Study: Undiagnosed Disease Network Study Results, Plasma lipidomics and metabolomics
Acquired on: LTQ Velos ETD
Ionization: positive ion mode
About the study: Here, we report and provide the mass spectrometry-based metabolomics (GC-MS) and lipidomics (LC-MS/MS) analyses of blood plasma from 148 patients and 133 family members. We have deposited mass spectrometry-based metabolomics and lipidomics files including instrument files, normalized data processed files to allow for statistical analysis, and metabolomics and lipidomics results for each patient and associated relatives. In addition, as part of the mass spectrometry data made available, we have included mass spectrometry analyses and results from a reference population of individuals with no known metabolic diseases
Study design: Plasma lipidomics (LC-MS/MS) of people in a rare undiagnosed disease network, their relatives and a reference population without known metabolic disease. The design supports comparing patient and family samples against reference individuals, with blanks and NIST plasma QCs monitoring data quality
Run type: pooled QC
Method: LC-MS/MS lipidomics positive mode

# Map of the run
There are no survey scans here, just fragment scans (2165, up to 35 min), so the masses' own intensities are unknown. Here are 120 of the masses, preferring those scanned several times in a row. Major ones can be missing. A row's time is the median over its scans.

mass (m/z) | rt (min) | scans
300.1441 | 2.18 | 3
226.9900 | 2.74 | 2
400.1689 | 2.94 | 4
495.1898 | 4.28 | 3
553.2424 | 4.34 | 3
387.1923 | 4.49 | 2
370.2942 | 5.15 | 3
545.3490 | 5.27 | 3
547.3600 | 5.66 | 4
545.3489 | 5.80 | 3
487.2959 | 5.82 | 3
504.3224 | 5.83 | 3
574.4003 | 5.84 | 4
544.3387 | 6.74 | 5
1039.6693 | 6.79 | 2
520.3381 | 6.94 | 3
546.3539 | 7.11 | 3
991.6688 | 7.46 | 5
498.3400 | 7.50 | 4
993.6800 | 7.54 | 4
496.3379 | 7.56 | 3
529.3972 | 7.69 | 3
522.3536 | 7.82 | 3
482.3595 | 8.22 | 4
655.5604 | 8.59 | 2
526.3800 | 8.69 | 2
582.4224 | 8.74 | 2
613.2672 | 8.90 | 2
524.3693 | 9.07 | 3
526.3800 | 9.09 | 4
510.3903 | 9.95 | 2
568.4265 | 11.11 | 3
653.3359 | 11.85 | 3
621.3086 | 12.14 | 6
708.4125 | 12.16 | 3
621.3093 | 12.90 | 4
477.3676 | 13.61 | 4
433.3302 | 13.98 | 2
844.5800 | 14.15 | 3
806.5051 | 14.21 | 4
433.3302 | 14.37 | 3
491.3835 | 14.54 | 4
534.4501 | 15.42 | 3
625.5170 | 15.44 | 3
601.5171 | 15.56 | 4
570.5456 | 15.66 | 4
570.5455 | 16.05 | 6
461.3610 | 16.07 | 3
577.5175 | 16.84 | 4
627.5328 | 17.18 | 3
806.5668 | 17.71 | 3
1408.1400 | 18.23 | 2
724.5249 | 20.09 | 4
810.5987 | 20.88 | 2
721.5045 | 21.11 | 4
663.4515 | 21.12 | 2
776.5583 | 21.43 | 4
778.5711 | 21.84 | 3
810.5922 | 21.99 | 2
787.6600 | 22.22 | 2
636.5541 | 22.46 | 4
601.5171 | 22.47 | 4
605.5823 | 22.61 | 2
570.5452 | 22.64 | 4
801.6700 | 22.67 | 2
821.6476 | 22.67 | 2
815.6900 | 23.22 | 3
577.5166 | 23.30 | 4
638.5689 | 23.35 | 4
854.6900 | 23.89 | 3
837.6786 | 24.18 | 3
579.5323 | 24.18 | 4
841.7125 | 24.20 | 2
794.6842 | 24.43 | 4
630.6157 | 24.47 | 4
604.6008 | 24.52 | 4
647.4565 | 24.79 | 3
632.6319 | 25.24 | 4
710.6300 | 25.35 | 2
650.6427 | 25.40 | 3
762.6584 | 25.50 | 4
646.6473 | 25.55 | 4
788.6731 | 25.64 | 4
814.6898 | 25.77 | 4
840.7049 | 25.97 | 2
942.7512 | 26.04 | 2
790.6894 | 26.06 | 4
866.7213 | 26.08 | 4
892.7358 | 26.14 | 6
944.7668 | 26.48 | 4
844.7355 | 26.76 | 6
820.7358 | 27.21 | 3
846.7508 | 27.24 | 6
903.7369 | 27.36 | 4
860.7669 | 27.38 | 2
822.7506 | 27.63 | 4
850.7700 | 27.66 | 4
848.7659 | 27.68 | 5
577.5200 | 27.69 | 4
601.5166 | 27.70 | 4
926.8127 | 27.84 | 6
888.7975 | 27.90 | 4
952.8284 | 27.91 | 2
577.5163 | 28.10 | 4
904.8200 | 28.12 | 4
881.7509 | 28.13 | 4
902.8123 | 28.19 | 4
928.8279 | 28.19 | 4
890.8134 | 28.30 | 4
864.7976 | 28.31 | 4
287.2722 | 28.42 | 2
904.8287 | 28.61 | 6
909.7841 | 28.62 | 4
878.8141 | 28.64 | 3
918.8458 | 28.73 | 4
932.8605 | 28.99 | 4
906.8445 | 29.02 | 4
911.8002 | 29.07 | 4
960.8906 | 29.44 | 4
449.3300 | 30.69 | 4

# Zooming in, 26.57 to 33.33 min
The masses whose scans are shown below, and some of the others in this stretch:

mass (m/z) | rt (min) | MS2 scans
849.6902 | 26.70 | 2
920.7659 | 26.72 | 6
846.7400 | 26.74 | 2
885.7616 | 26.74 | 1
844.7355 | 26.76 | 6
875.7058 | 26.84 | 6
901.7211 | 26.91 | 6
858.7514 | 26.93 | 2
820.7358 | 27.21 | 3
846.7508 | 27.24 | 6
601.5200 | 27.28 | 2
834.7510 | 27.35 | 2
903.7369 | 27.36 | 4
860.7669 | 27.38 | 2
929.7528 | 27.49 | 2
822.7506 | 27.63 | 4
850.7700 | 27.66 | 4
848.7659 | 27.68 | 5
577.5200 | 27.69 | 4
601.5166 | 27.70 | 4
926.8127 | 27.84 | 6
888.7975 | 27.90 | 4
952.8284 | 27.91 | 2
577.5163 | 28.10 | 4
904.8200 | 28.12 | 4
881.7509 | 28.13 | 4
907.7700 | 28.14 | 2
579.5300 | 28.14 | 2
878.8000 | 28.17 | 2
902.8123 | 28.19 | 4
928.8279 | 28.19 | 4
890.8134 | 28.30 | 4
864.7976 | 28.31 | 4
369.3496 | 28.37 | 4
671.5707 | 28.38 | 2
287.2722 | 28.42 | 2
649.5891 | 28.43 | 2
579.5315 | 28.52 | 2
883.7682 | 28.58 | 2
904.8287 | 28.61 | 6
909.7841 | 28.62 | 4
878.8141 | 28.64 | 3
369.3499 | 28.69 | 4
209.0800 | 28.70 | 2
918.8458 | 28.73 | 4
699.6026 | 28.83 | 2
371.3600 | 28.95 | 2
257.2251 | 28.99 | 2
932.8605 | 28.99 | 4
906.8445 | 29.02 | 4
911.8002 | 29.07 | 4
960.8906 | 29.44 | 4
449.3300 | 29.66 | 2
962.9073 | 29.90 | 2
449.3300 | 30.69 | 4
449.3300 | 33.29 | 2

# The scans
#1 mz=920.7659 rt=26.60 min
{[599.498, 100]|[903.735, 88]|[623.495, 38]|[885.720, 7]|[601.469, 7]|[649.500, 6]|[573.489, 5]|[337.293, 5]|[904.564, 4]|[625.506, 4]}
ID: Best ion formula, uncertain: C59H102NO6+. This scan alone may not settle the call.

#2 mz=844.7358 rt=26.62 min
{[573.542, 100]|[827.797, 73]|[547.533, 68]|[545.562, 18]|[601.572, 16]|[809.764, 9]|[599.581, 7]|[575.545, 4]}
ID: Best ion formula, uncertain: C53H98NO6+.
Peaks:
545.562 C38H73O+
573.542 C35H73O5+

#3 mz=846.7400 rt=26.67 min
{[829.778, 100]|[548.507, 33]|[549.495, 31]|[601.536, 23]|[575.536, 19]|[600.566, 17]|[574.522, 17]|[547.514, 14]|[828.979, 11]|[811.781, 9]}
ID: Best ion formula, uncertain: C53H98NO6+. What was isolated is the M+2 isotope of that ion.

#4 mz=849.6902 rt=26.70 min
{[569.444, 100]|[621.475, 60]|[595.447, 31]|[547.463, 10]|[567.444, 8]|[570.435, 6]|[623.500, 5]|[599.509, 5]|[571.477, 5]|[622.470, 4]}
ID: Ion formula C53H94NaO6+; adduct and structure open.

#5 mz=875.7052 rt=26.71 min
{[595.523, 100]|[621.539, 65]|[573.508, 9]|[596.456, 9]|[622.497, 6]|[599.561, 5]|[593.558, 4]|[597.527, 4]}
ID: Best ion formula, uncertain: C55H96NaO6+.
Peaks:
573.508 C34H69O6+
599.561 C37H75O5+
621.539 C37H74NaO5+

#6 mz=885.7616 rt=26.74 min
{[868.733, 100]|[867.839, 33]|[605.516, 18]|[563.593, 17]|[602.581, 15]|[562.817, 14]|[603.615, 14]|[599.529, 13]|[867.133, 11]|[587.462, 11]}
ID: Best ion formula, uncertain: C55H101N2O6+. Another ion of the same compound would help confirm this.
Peaks:
599.529 C39H69NO3+•
603.615 C40H79N2O+
605.516 C38H69O5+
868.733 C55H98NO6+ loss of NH3

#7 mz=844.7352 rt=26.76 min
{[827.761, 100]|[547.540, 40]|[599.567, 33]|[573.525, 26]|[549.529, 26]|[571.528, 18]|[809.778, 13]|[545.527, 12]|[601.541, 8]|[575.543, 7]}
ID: Ion formula C53H98NO6+; adduct and structure open. This scan alone may not settle the call.

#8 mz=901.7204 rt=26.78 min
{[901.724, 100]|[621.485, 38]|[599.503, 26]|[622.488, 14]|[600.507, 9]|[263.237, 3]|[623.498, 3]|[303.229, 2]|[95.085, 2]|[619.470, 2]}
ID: Best ion formula, uncertain: C57H98NaO6+.
Peaks:
95.085 C7H11+
263.237 C18H31O+
303.229 C18H32NaO2+
623.498 C39H68NaO4+
901.724 C57H98NaO6+ precursor

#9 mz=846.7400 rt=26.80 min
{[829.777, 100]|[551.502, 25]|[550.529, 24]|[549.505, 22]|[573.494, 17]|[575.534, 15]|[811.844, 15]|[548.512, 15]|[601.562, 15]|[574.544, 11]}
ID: Best ion formula, uncertain: C53H98NO6+. What was isolated is the M+2 isotope of that ion.

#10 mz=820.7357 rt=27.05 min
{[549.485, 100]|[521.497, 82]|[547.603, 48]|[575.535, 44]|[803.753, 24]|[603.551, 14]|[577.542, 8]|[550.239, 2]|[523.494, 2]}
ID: Best ion formula, uncertain: C51H98NO6+.
Peaks:
549.485 C35H65O4+
603.551 C36H75O6+

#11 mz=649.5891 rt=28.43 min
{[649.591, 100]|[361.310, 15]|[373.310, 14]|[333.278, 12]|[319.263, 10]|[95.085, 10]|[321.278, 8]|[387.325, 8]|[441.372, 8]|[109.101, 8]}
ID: A weak lead: CE 18:2, C45H76O2, [M+H]+.
Peaks:
95.085 C7H11+
109.101 C8H13+
319.263 C21H35O2+
321.278 C21H37O2+
333.278 C22H37O2+
361.310 C24H41O2+
373.310 C25H41O2+
387.325 C26H43O2+
441.372 C30H49O2+
649.591 C45H77O2+ precursor

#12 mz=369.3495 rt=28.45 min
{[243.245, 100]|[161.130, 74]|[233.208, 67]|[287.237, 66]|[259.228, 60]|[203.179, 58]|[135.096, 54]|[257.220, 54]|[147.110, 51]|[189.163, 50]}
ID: Best ion formula, uncertain: C27H45+. This scan alone may not settle the call. Much of the strong signal is not assigned to this ion.

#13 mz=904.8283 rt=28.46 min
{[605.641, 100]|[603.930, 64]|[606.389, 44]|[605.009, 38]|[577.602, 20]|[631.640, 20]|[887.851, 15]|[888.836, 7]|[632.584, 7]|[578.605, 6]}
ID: Best ion formula, uncertain: C57H110NO6+. Much of the strong signal is not assigned to this ion.

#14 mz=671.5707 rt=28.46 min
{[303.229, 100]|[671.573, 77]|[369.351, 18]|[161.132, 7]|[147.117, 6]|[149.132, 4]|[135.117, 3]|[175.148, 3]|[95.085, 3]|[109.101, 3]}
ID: Elutes with scan 11, and together they fit one molecule, C45H76O2, as [M+H]+ there and [M+Na]+ here. Tentative: CE 18:2 (C45H76O2, [M+Na]+). The chain is known only by its carbons and double bonds. Class: cholesteryl ester.
Peaks:
161.132 C12H17+
303.229 C18H32NaO2+
369.351 C27H45+
671.573 C45H76NaO2+ precursor

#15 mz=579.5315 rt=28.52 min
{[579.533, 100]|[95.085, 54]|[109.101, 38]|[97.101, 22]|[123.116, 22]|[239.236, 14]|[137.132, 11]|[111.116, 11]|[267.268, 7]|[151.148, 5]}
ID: Best ion formula, uncertain: C37H71O4+.
Peaks:
95.085 C7H11+
97.101 C7H13+
109.101 C8H13+
111.116 C8H15+
123.116 C9H15+
137.132 C10H17+
151.148 C11H19+
239.236 C16H31O+
267.268 C18H35O+
579.533 C37H71O4+ precursor

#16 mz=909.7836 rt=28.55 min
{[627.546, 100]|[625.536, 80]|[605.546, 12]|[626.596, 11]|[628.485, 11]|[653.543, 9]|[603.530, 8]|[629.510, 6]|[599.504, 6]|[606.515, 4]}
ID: Ion formula C57H106NaO6+; adduct and structure open. This scan alone may not settle the call.

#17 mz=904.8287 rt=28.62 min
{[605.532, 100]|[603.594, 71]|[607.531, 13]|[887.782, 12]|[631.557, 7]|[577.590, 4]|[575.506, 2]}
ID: Best ion formula, uncertain: C57H110NO6+.

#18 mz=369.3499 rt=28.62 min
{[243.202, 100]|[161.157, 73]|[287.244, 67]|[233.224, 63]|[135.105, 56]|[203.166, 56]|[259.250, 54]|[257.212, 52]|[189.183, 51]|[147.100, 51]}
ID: Best ion formula, uncertain: C27H45+. This scan alone may not settle the call. Much of the strong signal is not assigned to this ion.

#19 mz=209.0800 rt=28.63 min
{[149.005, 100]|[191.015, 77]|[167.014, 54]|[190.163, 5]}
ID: Ion formula C11H13O4+; adduct and structure open. This scan alone may not settle the call. Much of the strong signal is not assigned to this ion.

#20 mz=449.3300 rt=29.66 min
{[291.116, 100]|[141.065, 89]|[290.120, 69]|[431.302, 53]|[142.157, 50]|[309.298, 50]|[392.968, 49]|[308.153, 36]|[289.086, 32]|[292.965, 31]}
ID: Small ions: 141.065 C6H9N2O2+. No confident formula. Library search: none.

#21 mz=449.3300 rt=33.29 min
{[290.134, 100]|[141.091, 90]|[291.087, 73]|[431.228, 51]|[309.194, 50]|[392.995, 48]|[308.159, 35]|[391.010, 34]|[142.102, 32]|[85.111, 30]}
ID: Small ions: 141.091 C8H13O2+. No confident formula. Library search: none.

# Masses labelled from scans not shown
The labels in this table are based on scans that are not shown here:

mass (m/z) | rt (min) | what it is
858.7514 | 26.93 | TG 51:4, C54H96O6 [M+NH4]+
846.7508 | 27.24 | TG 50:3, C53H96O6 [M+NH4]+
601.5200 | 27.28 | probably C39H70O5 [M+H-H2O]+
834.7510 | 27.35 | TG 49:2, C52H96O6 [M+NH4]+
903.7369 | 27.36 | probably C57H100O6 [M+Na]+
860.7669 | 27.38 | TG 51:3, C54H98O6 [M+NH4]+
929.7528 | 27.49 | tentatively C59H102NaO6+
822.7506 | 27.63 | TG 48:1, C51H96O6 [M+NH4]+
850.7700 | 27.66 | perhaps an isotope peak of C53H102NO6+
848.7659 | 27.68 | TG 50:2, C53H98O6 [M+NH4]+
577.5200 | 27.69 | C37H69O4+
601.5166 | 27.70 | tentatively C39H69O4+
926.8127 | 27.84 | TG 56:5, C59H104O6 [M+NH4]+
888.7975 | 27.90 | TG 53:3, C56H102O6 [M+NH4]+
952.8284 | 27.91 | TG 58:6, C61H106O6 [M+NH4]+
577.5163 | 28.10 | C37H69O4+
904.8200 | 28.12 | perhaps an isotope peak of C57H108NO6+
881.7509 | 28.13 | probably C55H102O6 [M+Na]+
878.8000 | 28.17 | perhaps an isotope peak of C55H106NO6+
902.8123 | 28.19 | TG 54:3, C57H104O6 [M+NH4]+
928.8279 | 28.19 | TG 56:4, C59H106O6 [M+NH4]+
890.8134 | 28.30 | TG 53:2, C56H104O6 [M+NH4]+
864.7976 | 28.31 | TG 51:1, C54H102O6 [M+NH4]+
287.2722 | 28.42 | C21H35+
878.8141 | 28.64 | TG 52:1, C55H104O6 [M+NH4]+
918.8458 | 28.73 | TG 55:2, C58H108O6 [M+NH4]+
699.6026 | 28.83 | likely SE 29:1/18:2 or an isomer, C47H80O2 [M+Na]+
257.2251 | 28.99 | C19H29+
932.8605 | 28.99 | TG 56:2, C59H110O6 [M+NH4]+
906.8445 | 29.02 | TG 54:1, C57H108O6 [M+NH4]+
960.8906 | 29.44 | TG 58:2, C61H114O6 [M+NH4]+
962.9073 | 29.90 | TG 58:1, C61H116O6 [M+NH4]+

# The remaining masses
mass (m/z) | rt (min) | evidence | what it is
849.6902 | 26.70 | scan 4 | probably C53H94NaO6+
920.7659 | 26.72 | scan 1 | tentatively C59H102NO6+
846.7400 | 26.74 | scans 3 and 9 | perhaps an isotope peak of C53H98NO6+
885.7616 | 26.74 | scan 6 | tentatively C55H101N2O6+
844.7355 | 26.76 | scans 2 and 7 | tentatively C53H98NO6+
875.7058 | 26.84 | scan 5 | tentatively C55H96NaO6+
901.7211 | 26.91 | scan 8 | tentatively C57H98NaO6+
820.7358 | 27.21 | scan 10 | tentatively C51H98NO6+
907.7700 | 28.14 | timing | probably [M+Na]+ of the molecule that gives 902.8123 (TG 54:3)
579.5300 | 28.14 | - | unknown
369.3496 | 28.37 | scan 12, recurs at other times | tentatively C27H45+ (the spectrum may be mixed) (perhaps background, or a peak's tail)
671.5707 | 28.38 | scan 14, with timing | probably [M+Na]+ of the molecule that gives 649.5891 (tentatively CE 18:2)
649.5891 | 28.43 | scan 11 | tentatively CE 18:2, C45H76O2 [M+H]+
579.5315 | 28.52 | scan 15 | tentatively C37H71O4+
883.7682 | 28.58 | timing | probably [M+Na]+ of the molecule that gives 878.8141 (TG 52:1)
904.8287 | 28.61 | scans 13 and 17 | tentatively C57H110NO6+ (the spectrum may be mixed)
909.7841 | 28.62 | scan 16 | probably C57H106NaO6+
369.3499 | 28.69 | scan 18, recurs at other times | tentatively C27H45+ (the spectrum may be mixed) (perhaps background, or a peak's tail)
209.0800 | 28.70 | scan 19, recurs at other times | probably C11H13O4+ (the spectrum may be mixed) (perhaps background, or a peak's tail)
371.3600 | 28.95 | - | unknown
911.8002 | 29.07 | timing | probably [M+Na]+ of the molecule that gives 906.8445 (TG 54:1)
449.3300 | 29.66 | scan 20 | unknown
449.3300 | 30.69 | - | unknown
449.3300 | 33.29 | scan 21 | unknown

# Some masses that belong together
- At 28.19 min, 2 masses probably come from one molecule, TG 54:3 (C57H104O6): 902.8123 [M+NH4]+ and 907.7700 [M+Na]+.
- At 28.43 min, 2 masses probably come from one molecule, tentatively CE 18:2 (C45H76O2): 649.5891 [M+H]+ and 671.5707 [M+Na]+.
- At 28.64 min, 2 masses probably come from one molecule, TG 52:1 (C55H104O6): 878.8141 [M+NH4]+ and 883.7682 [M+Na]+.
- At 29.02 min, 2 masses probably come from one molecule, TG 54:1 (C57H108O6): 906.8445 [M+NH4]+ and 911.8002 [M+Na]+.